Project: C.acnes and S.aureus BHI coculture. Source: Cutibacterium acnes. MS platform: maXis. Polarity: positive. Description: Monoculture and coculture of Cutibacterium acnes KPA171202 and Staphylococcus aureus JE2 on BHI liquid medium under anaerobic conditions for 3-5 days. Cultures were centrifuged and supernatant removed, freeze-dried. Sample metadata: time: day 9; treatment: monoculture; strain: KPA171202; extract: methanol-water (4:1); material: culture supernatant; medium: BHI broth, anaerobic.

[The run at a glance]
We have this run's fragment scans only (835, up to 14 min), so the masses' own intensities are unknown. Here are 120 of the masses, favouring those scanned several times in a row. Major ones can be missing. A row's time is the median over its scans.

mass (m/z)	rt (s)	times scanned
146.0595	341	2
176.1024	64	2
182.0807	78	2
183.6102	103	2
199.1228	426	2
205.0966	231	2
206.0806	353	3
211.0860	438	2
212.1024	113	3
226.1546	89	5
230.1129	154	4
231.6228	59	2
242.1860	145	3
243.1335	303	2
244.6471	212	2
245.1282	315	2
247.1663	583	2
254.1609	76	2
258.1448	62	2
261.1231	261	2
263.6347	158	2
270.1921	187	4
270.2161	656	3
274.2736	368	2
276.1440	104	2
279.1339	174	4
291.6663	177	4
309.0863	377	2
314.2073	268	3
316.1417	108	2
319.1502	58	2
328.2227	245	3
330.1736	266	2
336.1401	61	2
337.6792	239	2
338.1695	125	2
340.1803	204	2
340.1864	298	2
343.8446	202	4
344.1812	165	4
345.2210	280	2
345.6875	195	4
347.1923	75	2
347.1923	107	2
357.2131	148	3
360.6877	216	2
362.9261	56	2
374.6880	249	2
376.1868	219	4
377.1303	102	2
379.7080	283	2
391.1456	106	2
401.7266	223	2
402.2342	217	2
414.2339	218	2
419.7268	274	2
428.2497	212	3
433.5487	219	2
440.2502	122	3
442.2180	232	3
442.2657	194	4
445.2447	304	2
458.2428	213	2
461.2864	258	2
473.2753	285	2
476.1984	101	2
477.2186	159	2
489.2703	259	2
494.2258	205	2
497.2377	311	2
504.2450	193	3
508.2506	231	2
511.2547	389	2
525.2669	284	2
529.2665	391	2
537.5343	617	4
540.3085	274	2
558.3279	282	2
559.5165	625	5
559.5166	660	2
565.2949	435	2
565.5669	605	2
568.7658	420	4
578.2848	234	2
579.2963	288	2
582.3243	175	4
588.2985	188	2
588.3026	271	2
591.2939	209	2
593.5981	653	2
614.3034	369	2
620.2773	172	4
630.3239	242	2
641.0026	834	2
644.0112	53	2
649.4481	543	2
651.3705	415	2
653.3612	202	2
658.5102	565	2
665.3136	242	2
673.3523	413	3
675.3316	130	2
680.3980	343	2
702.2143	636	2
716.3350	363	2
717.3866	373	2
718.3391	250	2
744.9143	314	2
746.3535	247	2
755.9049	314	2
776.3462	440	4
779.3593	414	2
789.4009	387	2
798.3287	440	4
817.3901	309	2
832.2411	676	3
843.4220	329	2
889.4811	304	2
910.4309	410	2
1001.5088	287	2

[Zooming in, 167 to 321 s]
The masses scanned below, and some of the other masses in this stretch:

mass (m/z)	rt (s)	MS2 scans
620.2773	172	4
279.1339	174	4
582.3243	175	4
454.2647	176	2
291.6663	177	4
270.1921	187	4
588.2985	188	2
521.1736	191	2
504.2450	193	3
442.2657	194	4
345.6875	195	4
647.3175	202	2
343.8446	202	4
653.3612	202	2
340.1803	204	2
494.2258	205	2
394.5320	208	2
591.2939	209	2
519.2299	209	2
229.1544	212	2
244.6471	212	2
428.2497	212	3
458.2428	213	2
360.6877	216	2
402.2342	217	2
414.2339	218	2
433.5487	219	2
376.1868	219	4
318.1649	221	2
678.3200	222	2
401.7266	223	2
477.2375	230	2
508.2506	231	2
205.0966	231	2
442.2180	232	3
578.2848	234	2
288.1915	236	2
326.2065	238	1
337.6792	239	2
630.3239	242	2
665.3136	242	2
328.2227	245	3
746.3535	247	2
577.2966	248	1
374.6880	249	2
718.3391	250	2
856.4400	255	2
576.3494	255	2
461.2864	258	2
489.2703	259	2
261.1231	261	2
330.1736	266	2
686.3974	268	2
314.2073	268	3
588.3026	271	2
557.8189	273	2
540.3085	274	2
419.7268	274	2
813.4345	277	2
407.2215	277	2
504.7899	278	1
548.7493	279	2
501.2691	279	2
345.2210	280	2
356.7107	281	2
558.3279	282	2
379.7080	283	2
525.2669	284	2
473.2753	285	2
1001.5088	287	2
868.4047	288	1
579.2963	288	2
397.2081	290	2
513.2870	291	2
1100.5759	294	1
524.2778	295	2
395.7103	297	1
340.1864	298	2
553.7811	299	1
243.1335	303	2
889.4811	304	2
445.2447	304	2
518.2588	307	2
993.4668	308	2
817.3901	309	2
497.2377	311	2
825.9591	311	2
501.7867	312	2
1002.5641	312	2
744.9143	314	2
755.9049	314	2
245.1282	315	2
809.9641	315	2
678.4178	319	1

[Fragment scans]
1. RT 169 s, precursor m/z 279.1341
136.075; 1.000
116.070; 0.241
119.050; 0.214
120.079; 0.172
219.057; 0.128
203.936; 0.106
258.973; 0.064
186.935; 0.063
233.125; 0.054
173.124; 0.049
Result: Likely formula C14H18N2O4 ([M+H]+, ion C14H19N2O4+). Likely class: Carboxylic acids and derivatives.
Annotated peaks: 116.070 C5H10NO2+; 120.079 C8H10N+; 136.075 C8H10NO+

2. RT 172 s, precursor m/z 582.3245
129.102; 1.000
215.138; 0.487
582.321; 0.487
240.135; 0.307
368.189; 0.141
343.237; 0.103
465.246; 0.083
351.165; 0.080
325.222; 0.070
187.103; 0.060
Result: Likely formula C26H43N7O8 ([M+H]+, ion C26H44N7O8+). Likely class: Polypeptides.
Annotated peaks: 129.102 C6H13N2O+; 215.138 C10H19N2O3+; 240.135 C14H16N4+•; 325.222 C16H29N4O3+; 343.237 C21H31N2O2+; 351.165 C16H23N4O5+; 368.189 C16H26N5O5+; 582.321 C26H44N7O8+ (precursor)

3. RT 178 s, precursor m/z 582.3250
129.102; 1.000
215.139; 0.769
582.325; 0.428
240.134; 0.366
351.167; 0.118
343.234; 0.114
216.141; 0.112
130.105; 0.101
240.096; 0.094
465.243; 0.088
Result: Likely formula C26H43N7O8 ([M+H]+, ion C26H44N7O8+).
Annotated peaks: 129.102 C6H13N2O+; 215.139 C10H19N2O3+; 240.096 C10H14N3O4+; 240.134 C13H20O4+•; 351.167 C18H25NO6+•; 582.325 C26H44N7O8+ (precursor)
Chance of each structure for C26H43N7O8 [M+H]+: CC(C)C(NC(=O)C1CCCN1C(=O)C(CCCCN)NC(=O)C(CCC(N)=O)NC(=O)C1CCC(=O)N1)C(=O)O (in silico) 0.17; something else 0.83

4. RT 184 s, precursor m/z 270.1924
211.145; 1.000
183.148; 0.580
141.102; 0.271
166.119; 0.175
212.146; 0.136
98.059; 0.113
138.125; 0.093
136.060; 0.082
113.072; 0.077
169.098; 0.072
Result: Best ion formula, uncertain: C12H24N5O2+.
Annotated peaks: 98.059 C5H8NO+; 141.102 C7H13N2O+; 166.119 C8H14N4+•; 183.148 C10H19N2O+ loss of C2H5N3O
Chance of each structure for C12H23N5O2 [M+H]+: cyclo(L-Leu-Arg), CC(C)CC1NC(=O)C(CCCNC(=N)N)NC1=O 0.38; CCC(C)C1NC(=O)C(CCCNC(=N)N)NC1=O (in silico) 0.04; NC(N)=NCCCC1C(=O)NC(CO)CN1C1CC1 0.03; something else 0.55

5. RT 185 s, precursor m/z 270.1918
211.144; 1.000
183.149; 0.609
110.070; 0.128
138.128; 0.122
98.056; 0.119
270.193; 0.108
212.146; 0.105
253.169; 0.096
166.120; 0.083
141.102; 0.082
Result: Best ion formula, uncertain: C12H24N5O2+. A better scan would help confirm this.

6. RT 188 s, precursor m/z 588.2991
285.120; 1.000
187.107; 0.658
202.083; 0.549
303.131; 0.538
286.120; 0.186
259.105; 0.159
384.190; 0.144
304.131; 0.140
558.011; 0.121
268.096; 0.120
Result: Likely formula C24H41N7O10 ([M+H]+, ion C24H42N7O10+).
Annotated peaks: 187.107 C8H15N2O3+; 202.083 C10H10N4O+•; 259.105 C14H15N2O3+; 268.096 C16H14NO3+; 286.120 C20H16NO+; 303.131 C16H19N2O4+; 304.131 C20H18NO2+; 384.190 C21H26N3O4+

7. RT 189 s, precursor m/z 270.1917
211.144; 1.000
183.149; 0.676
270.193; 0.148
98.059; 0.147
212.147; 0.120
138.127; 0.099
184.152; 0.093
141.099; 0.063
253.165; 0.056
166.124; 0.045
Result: Composition C12H24N5O2+; not identified further. A better scan would help confirm this.

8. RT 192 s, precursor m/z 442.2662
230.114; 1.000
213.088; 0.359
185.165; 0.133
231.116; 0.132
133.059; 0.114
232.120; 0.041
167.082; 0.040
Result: Likely formula C20H35N5O6 ([M+H]+, ion C20H36N5O6+).
Annotated peaks: 133.059 C4H9N2O3+; 185.165 C10H21N2O+; 213.088 C12H11N3O+•
Chance of each structure for C20H35N5O6 [M+H]+: CCC(C)C(N)C(=O)NC(C(=O)N1CCCC1C(=O)NC(CC(N)=O)C(=O)O)C(C)C (in silico) 0.10; CC(C)CC(N)C(=O)NC(C(=O)N1CCCC1C(=O)NC(CC(N)=O)C(=O)O)C(C)C (in silico) 0.07; something else 0.83

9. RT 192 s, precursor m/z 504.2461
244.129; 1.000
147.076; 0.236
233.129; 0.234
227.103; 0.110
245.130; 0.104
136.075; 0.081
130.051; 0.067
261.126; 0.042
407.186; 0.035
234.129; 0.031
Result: Likely formula C24H33N5O7 ([M+H]+, ion C24H34N5O7+).
Annotated peaks: 136.075 C8H10NO+; 147.076 C5H11N2O3+; 261.126 C19H17O+
Chance of each structure for C24H33N5O7 [M+H]+: NC(=O)CCC(NC(=O)C1CCCN1C(=O)C(Cc1ccc(O)cc1)NC(=O)C1CCCN1)C(=O)O (in silico) 0.23; something else 0.77

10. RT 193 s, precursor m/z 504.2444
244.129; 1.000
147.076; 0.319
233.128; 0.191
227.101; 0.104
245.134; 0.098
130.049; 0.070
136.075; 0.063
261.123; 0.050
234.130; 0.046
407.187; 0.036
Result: Likely formula C24H33N5O7 ([M+H]+, ion C24H34N5O7+).
Annotated peaks: 130.049 C5H8NO3+; 136.075 C8H10NO+; 147.076 C5H11N2O3+; 227.101 C10H15N2O4+; 233.128 C13H17N2O2+; 261.123 C14H17N2O3+
Chance of each structure for C24H33N5O7 [M+H]+: NC(=O)CCC(NC(=O)C1CCCN1C(=O)C(Cc1ccc(O)cc1)NC(=O)C1CCCN1)C(=O)O (in silico) 0.23; something else 0.77

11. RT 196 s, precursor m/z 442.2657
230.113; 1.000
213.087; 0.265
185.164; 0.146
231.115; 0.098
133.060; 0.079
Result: Likely formula C20H35N5O6 ([M+H]+, ion C20H36N5O6+).
Annotated peaks: 133.060 C4H9N2O3+; 185.164 C10H21N2O+; 213.087 C9H13N2O4+
Chance of each structure for C20H35N5O6 [M+H]+: CCC(C)C(N)C(=O)NC(C(=O)N1CCCC1C(=O)NC(CC(N)=O)C(=O)O)C(C)C (in silico) 0.10; CC(C)CC(N)C(=O)NC(C(=O)N1CCCC1C(=O)NC(CC(N)=O)C(=O)O)C(C)C (in silico) 0.07; something else 0.83

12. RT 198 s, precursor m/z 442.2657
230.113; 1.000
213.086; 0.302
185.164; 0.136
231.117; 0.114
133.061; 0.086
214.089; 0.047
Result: Likely formula C20H35N5O6 ([M+H]+, ion C20H36N5O6+).
Annotated peaks: 133.061 C4H9N2O3+; 185.164 C10H21N2O+; 213.086 C9H13N2O4+; 230.113 C9H16N3O4+
Chance of each structure for C20H35N5O6 [M+H]+: CCC(C)C(N)C(=O)NC(C(=O)N1CCCC1C(=O)NC(CC(N)=O)C(=O)O)C(C)C (in silico) 0.10; CC(C)CC(N)C(=O)NC(C(=O)N1CCCC1C(=O)NC(CC(N)=O)C(=O)O)C(C)C (in silico) 0.07; something else 0.83

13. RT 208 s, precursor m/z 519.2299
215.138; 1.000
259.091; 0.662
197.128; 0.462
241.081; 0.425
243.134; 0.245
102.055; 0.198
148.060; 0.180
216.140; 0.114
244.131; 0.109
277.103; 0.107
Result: Composition C21H35N4O11+; not identified further.
Annotated peaks: 102.055 C4H8NO2+; 148.060 C5H10NO4+; 197.128 C10H17N2O2+; 215.138 C10H19N2O3+; 241.081 C10H13N2O5+; 243.134 C14H17N3O+•; 244.131 C15H18NO2+; 259.091 C10H15N2O6+; 277.103 C13H15N3O4+•

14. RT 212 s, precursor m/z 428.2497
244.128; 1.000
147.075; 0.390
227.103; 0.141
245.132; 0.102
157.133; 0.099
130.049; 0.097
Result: Likely formula C19H33N5O6 ([M+H]+, ion C19H34N5O6+).
Annotated peaks: 130.049 C5H8NO3+; 147.075 C5H11N2O3+; 157.133 C8H17N2O+; 244.128 C10H18N3O4+
Chance of each structure for C19H33N5O6 [M+H]+: CCC(C)C(NC(=O)C(C)N)C(=O)N1CCCC1C(=O)NC(CCC(N)=O)C(=O)O (in silico) 0.13; CC(C)CC(NC(=O)C(C)N)C(=O)N1CCCC1C(=O)NC(CCC(N)=O)C(=O)O (in silico) 0.08; something else 0.79

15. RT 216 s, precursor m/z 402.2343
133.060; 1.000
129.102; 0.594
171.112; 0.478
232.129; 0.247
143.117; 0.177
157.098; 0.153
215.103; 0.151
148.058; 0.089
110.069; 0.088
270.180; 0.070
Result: Likely formula C17H31N5O6 ([M+H]+, ion C17H32N5O6+).
Annotated peaks: 129.102 C6H13N2O+; 133.060 C4H9N2O3+; 143.117 C7H15N2O+; 171.112 C8H15N2O2+; 215.103 C12H13N3O+•; 270.180 C13H24N3O3+

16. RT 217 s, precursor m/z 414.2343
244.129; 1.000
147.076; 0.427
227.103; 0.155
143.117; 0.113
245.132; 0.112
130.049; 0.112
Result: Likely formula C18H31N5O6 ([M+H]+, ion C18H32N5O6+).
Annotated peaks: 130.049 C5H8NO3+; 143.117 C7H15N2O+; 147.076 C5H11N2O3+; 227.103 C13H13N3O+•
Chance of each structure for C18H31N5O6 [M+H]+: CCC(C)C(NC(=O)CN)C(=O)N1CCCC1C(=O)NC(CCC(N)=O)C(=O)O (in silico) 0.11; CC(C)CC(NC(=O)CN)C(=O)N1CCCC1C(=O)NC(CCC(N)=O)C(=O)O (in silico) 0.05; something else 0.84

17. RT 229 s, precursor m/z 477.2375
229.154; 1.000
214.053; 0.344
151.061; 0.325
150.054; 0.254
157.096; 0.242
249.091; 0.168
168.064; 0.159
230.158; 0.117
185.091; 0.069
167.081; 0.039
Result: Likely formula C20H36N4O7S ([M+H]+, ion C20H37N4O7S+).
Annotated peaks: 150.054 C8H8NO2+; 157.096 C7H13N2O2+; 168.064 C8H10NO3+; 185.091 C8H13N2O3+; 214.053 C9H12NO3S+; 229.154 C11H21N2O3+; 249.091 C17H13O2+
Chance of each structure for C20H36N4O7S [M+H]+: CCC(C)C(NC(=O)C1CCCN1C(=O)C(CCS(C)=O)NC(=O)C(N)C(C)O)C(=O)O (in silico) 0.08; CC(C)CC(NC(=O)C1CCCN1C(=O)C(CCS(C)=O)NC(=O)C(N)C(C)O)C(=O)O (in silico) 0.03; something else 0.89

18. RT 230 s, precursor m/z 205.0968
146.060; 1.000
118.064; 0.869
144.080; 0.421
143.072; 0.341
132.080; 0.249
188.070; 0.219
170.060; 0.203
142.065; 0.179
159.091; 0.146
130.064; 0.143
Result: Putatively Tryptophan (C11H12N2O2, [M+H]+): NC(Cc1c[nH]c2ccccc12)C(=O)O.
Annotated peaks: 118.064 C8H8N+ (piece *c1c[nH]c2ccccc12); 130.064 C9H8N+ indolylmethyl (quinolinium); 132.080 C9H10N+ (piece *Cc1c[nH]c2ccccc12); 142.065 C10H8N+ loss of CH5NO2; 143.072 C10H9N+•; 144.080 C10H10N+ loss of CH3NO2; 146.060 C9H8NO+ loss of C2H5NO; 159.091 C10H11N2+ tryptophan immonium; 188.070 C11H10NO2+ loss of NH3

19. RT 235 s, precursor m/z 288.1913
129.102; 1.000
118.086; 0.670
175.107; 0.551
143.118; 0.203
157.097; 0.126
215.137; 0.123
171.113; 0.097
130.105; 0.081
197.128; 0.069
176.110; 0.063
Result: Best ion formula, uncertain: C13H26N3O4+. This spectrum alone may not be enough to confirm it.
Annotated peaks: 118.086 C5H12NO2+; 129.102 C6H13N2O+; 175.107 C7H15N2O3+; 197.128 C10H17N2O2+ loss of C3H9NO2; 215.137 C10H19N2O3+ loss of C3H7NO

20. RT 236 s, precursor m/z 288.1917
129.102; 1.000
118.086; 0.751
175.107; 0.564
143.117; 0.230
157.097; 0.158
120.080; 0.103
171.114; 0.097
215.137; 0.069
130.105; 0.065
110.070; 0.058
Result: Likely formula C13H25N3O4 ([M+H]+, ion C13H26N3O4+).
Annotated peaks: 110.070 C5H8N3+; 118.086 C5H12NO2+; 120.080 C8H10N+; 129.102 C6H13N2O+; 143.117 C7H15N2O+; 157.097 C7H13N2O2+; 175.107 C7H15N2O3+; 215.137 C10H19N2O3+ loss of C3H7NO

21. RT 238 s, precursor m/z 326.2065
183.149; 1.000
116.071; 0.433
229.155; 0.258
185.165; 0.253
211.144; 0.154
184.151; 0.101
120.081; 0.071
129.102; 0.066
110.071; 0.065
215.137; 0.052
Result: Best ion formula, uncertain: C16H28N3O4+. This spectrum alone may not be enough to confirm it.

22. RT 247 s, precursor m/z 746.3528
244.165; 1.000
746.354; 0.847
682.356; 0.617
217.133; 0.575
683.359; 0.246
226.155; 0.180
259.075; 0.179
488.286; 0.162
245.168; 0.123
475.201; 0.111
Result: Unassigned.

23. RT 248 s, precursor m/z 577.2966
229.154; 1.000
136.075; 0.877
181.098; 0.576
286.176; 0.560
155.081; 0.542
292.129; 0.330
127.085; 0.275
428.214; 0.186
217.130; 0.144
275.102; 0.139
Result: Likely formula C27H40N6O8 ([M+H]+, ion C27H41N6O8+).
Annotated peaks: 127.085 C6H11N2O+; 136.075 C8H10NO+; 155.081 C7H11N2O2+; 275.102 C15H11N6+; 428.214 C23H30N3O5+

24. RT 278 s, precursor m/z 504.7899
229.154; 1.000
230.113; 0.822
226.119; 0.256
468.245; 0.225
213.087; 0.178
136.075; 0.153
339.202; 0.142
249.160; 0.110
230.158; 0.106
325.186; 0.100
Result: By mass alone: 136.075 C8H10NO+.

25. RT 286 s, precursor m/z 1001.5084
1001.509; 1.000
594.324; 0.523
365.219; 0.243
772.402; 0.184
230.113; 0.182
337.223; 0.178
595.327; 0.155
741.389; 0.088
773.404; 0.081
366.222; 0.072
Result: Tentatively CCC(C)C(NC(=O)C1CCCN1C(=O)CNC(=O)C1CCCN1C(=O)C(Cc1ccccc1)NC(=O)C1CCCN1C(=O)C(N)Cc1ccc(O)cc1)C(=O)N1CCCC1C(=O)NC(CC(N)=O)C(=O)O or a related isomer (C50H68N10O12, [M+H]+).
Chance of each structure for C50H68N10O12 [M+H]+: CCC(C)C(NC(=O)C1CCCN1C(=O)CNC(=O)C1CCCN1C(=O)C(Cc1ccccc1)NC(=O)C1CCCN1C(=O)C(N)Cc1ccc(O)cc1)C(=O)N1CCCC1C(=O)NC(CC(N)=O)C(=O)O 0.38; something else 0.62

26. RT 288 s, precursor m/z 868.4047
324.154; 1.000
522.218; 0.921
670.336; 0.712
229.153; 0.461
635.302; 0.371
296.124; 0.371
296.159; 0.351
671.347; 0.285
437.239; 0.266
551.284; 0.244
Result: Best ion formula, uncertain: C37H58N9O15+.
Annotated peaks: 229.153 C11H21N2O3+; 296.124 C14H14N7O+

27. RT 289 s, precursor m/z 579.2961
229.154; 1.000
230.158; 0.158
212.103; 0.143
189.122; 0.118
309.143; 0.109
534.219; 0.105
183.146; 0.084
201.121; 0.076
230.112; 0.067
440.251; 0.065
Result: No annotation.

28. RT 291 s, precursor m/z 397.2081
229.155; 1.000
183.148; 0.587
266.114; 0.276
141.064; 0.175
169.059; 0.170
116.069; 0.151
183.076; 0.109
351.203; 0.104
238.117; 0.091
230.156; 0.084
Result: Likely formula C18H28N4O6 ([M+H]+, ion C18H29N4O6+).

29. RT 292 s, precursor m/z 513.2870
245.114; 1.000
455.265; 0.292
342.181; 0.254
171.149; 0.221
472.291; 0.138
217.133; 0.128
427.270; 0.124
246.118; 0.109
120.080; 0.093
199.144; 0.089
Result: By mass alone: 171.149 C9H19N2O+, 120.080 C8H10N+.

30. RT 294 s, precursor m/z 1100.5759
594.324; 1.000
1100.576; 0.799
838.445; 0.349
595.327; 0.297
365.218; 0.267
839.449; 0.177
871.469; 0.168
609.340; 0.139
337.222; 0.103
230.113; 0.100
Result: Composition C55H78N11O13+; not identified further.

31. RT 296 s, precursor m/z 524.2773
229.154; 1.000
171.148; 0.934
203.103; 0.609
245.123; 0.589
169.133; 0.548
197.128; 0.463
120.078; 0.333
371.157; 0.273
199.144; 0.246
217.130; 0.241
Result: By mass alone: 171.148 C9H19N2O+, 169.133 C9H17N2O+.

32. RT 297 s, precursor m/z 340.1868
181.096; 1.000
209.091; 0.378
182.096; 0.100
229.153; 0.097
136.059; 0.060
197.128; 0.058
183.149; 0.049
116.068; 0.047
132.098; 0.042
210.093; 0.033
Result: Likely formula C16H25N3O5 ([M+H]+, ion C16H26N3O5+).
Annotated peaks: 136.059 C4H10NO4+; 181.096 C9H13N2O2+; 183.149 C10H19N2O+; 209.091 C10H13N2O3+; 229.153 C11H21N2O3+
Chance of each structure for C16H25N3O5 [M+H]+: CCC(C)C(NC(=O)C1CCCN1C(=O)C1CCC(=O)N1)C(=O)O (in silico) 0.06; CC(C)CC(NC(=O)C1CCCN1C(=O)C1CCC(=O)N1)C(=O)O (in silico) 0.04; something else 0.90

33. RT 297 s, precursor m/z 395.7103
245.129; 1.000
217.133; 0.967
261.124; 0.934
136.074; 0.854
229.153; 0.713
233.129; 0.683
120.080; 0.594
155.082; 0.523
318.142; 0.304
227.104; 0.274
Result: By mass alone: 120.080 C8H10N+.

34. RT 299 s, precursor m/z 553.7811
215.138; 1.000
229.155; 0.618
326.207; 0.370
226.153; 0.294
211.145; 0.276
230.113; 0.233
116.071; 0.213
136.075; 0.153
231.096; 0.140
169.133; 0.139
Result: By mass alone: 169.133 C9H17N2O+, 136.075 C8H10NO+, 116.071 C5H10NO2+.

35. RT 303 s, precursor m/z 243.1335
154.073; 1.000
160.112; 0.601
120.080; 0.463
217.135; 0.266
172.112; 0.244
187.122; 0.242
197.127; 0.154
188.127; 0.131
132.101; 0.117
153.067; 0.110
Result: Composition C11H19N2O4+; not identified further.
Annotated peaks: 120.080 C8H10N+; 132.101 C6H14NO2+; 154.073 C7H10N2O2+•; 188.127 C9H18NO3+ loss of C2HNO; 197.127 C10H17N2O2+ loss of CH2O2

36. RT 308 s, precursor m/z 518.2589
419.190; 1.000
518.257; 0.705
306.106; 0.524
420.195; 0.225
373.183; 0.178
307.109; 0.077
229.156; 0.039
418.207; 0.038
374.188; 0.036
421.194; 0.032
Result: Likely formula C23H37N5O7 ([M+Na]+, ion C23H37N5NaO7+).
Annotated peaks: 306.106 C14H16N3O5+; 373.183 C17H26N4NaO4+; 419.190 C20H27N4O6+; 518.257 C23H37N5NaO7+ (precursor)
Chance of each structure for C23H37N5O7 [M+Na]+: CCC(C)C(NC(=O)C1CCCN1C(=O)CNC(=O)C1CCC(=O)N1)C(=O)NC(C(=O)O)C(C)C (in silico) 0.15; CC(C)CC(NC(=O)C1CCCN1C(=O)CNC(=O)C1CCC(=O)N1)C(=O)NC(C(=O)O)C(C)C (in silico) 0.07; something else 0.78

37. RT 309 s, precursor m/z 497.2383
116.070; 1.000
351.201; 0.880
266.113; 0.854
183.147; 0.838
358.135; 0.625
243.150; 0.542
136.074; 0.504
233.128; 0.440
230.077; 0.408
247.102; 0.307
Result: By mass alone: 116.070 C5H10NO2+.

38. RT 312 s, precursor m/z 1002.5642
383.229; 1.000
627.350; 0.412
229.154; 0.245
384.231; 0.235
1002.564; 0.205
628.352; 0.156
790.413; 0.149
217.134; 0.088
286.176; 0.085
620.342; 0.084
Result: Likely formula C52H75N9O11 ([M+H]+, ion C52H76N9O11+).
Annotated peaks: 229.154 C11H21N2O3+; 286.176 C14H20N7+; 383.229 C19H27N8O+; 790.413 C45H60NO11+; 1002.564 C52H76N9O11+ (precursor)

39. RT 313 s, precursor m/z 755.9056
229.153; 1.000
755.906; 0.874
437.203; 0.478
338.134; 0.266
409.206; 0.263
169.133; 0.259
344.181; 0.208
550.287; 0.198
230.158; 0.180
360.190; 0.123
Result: By mass alone: 169.133 C9H17N2O+.

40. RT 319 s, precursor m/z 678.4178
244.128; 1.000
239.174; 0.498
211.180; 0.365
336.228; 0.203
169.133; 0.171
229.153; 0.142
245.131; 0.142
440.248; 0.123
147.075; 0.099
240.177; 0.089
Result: Best ion formula, uncertain: C33H56N7O8+.
Annotated peaks: 147.075 C5H11N2O3+; 169.133 C9H17N2O+; 211.180 C12H23N2O+; 229.153 C11H21N2O3+; 239.174 C13H23N2O2+; 440.248 C20H34N5O6+

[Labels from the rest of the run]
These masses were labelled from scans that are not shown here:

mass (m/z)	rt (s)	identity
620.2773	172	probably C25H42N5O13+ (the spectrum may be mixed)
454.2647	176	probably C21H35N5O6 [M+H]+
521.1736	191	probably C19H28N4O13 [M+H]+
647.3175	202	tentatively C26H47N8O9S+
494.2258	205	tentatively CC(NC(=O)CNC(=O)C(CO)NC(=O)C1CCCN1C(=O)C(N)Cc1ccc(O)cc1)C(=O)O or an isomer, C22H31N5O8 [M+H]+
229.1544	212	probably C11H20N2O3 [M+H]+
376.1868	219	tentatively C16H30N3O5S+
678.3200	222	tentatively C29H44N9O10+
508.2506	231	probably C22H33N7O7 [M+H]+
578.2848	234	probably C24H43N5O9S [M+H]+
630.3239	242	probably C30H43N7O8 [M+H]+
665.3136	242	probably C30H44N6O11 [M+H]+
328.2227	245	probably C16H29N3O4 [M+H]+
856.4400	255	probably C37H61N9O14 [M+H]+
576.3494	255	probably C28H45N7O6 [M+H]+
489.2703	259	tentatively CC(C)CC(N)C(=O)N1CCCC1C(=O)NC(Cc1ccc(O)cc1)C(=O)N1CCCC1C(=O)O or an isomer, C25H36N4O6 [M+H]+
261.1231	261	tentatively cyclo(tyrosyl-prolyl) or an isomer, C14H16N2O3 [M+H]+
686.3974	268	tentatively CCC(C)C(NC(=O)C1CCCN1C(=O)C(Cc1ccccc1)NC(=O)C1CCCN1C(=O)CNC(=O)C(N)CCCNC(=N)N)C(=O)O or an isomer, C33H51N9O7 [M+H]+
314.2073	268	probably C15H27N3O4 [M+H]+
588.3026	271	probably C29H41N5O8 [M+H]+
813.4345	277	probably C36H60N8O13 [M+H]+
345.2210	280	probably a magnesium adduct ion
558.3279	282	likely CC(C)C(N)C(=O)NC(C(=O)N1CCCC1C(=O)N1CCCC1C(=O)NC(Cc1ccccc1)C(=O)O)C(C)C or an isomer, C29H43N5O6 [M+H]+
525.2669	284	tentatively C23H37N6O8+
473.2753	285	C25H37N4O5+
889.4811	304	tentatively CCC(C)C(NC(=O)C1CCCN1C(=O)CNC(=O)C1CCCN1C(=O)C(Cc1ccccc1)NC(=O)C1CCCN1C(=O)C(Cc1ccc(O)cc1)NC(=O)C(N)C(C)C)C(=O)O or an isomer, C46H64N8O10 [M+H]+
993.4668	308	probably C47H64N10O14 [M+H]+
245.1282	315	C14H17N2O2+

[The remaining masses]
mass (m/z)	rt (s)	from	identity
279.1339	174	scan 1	probably C14H18N2O4 [M+H]+
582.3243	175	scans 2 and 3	probably C26H43N7O8 [M+H]+
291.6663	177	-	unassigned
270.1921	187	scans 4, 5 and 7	tentatively C12H24N5O2+
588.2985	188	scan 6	probably C24H41N7O10 [M+H]+
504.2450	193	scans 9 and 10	probably C24H33N5O7 [M+H]+
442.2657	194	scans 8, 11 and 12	probably C20H35N5O6 [M+H]+
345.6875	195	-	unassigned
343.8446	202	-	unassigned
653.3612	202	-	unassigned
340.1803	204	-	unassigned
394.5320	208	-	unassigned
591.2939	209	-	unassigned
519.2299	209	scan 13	C21H35N4O11+
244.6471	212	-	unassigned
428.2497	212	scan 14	probably C19H33N5O6 [M+H]+
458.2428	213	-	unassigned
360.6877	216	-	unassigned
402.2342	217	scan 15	probably C17H31N5O6 [M+H]+
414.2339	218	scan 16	probably C18H31N5O6 [M+H]+
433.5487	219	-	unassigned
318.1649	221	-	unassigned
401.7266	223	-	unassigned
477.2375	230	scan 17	probably C20H36N4O7S [M+H]+
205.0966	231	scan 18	putatively Tryptophan, C11H12N2O2 [M+H]+
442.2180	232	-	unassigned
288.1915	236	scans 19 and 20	probably C13H25N3O4 [M+H]+
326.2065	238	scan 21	tentatively C16H28N3O4+
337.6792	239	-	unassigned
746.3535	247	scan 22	unassigned
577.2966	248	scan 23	probably C27H40N6O8 [M+H]+
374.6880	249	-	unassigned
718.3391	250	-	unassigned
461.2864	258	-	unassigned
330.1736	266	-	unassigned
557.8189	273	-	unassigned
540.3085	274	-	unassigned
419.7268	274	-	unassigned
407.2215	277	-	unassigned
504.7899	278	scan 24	unassigned
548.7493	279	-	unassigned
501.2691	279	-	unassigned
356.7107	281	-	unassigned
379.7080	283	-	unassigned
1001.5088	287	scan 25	tentatively CCC(C)C(NC(=O)C1CCCN1C(=O)CNC(=O)C1CCCN1C(=O)C(Cc1ccccc1)NC(=O)C1CCCN1C(=O)C(N)Cc1ccc(O)cc1)C(=O)N1CCCC1C(=O)NC(CC(N)=O)C(=O)O or an isomer, C50H68N10O12 [M+H]+
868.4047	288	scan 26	tentatively C37H58N9O15+
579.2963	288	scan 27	unassigned
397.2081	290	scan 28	probably C18H28N4O6 [M+H]+
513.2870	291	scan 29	unassigned
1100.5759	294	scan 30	probably C55H78N11O13+
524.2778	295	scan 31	unassigned
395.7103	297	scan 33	unassigned
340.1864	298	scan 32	probably C16H25N3O5 [M+H]+
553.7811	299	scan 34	unassigned
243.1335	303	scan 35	C11H19N2O4+
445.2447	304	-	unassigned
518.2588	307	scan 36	probably C23H37N5O7 [M+Na]+
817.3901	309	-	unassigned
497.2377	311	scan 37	unassigned
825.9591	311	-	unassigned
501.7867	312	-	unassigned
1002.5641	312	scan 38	probably C52H75N9O11 [M+H]+
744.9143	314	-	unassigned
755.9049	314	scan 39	unassigned
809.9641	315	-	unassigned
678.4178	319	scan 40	tentatively C33H56N7O8+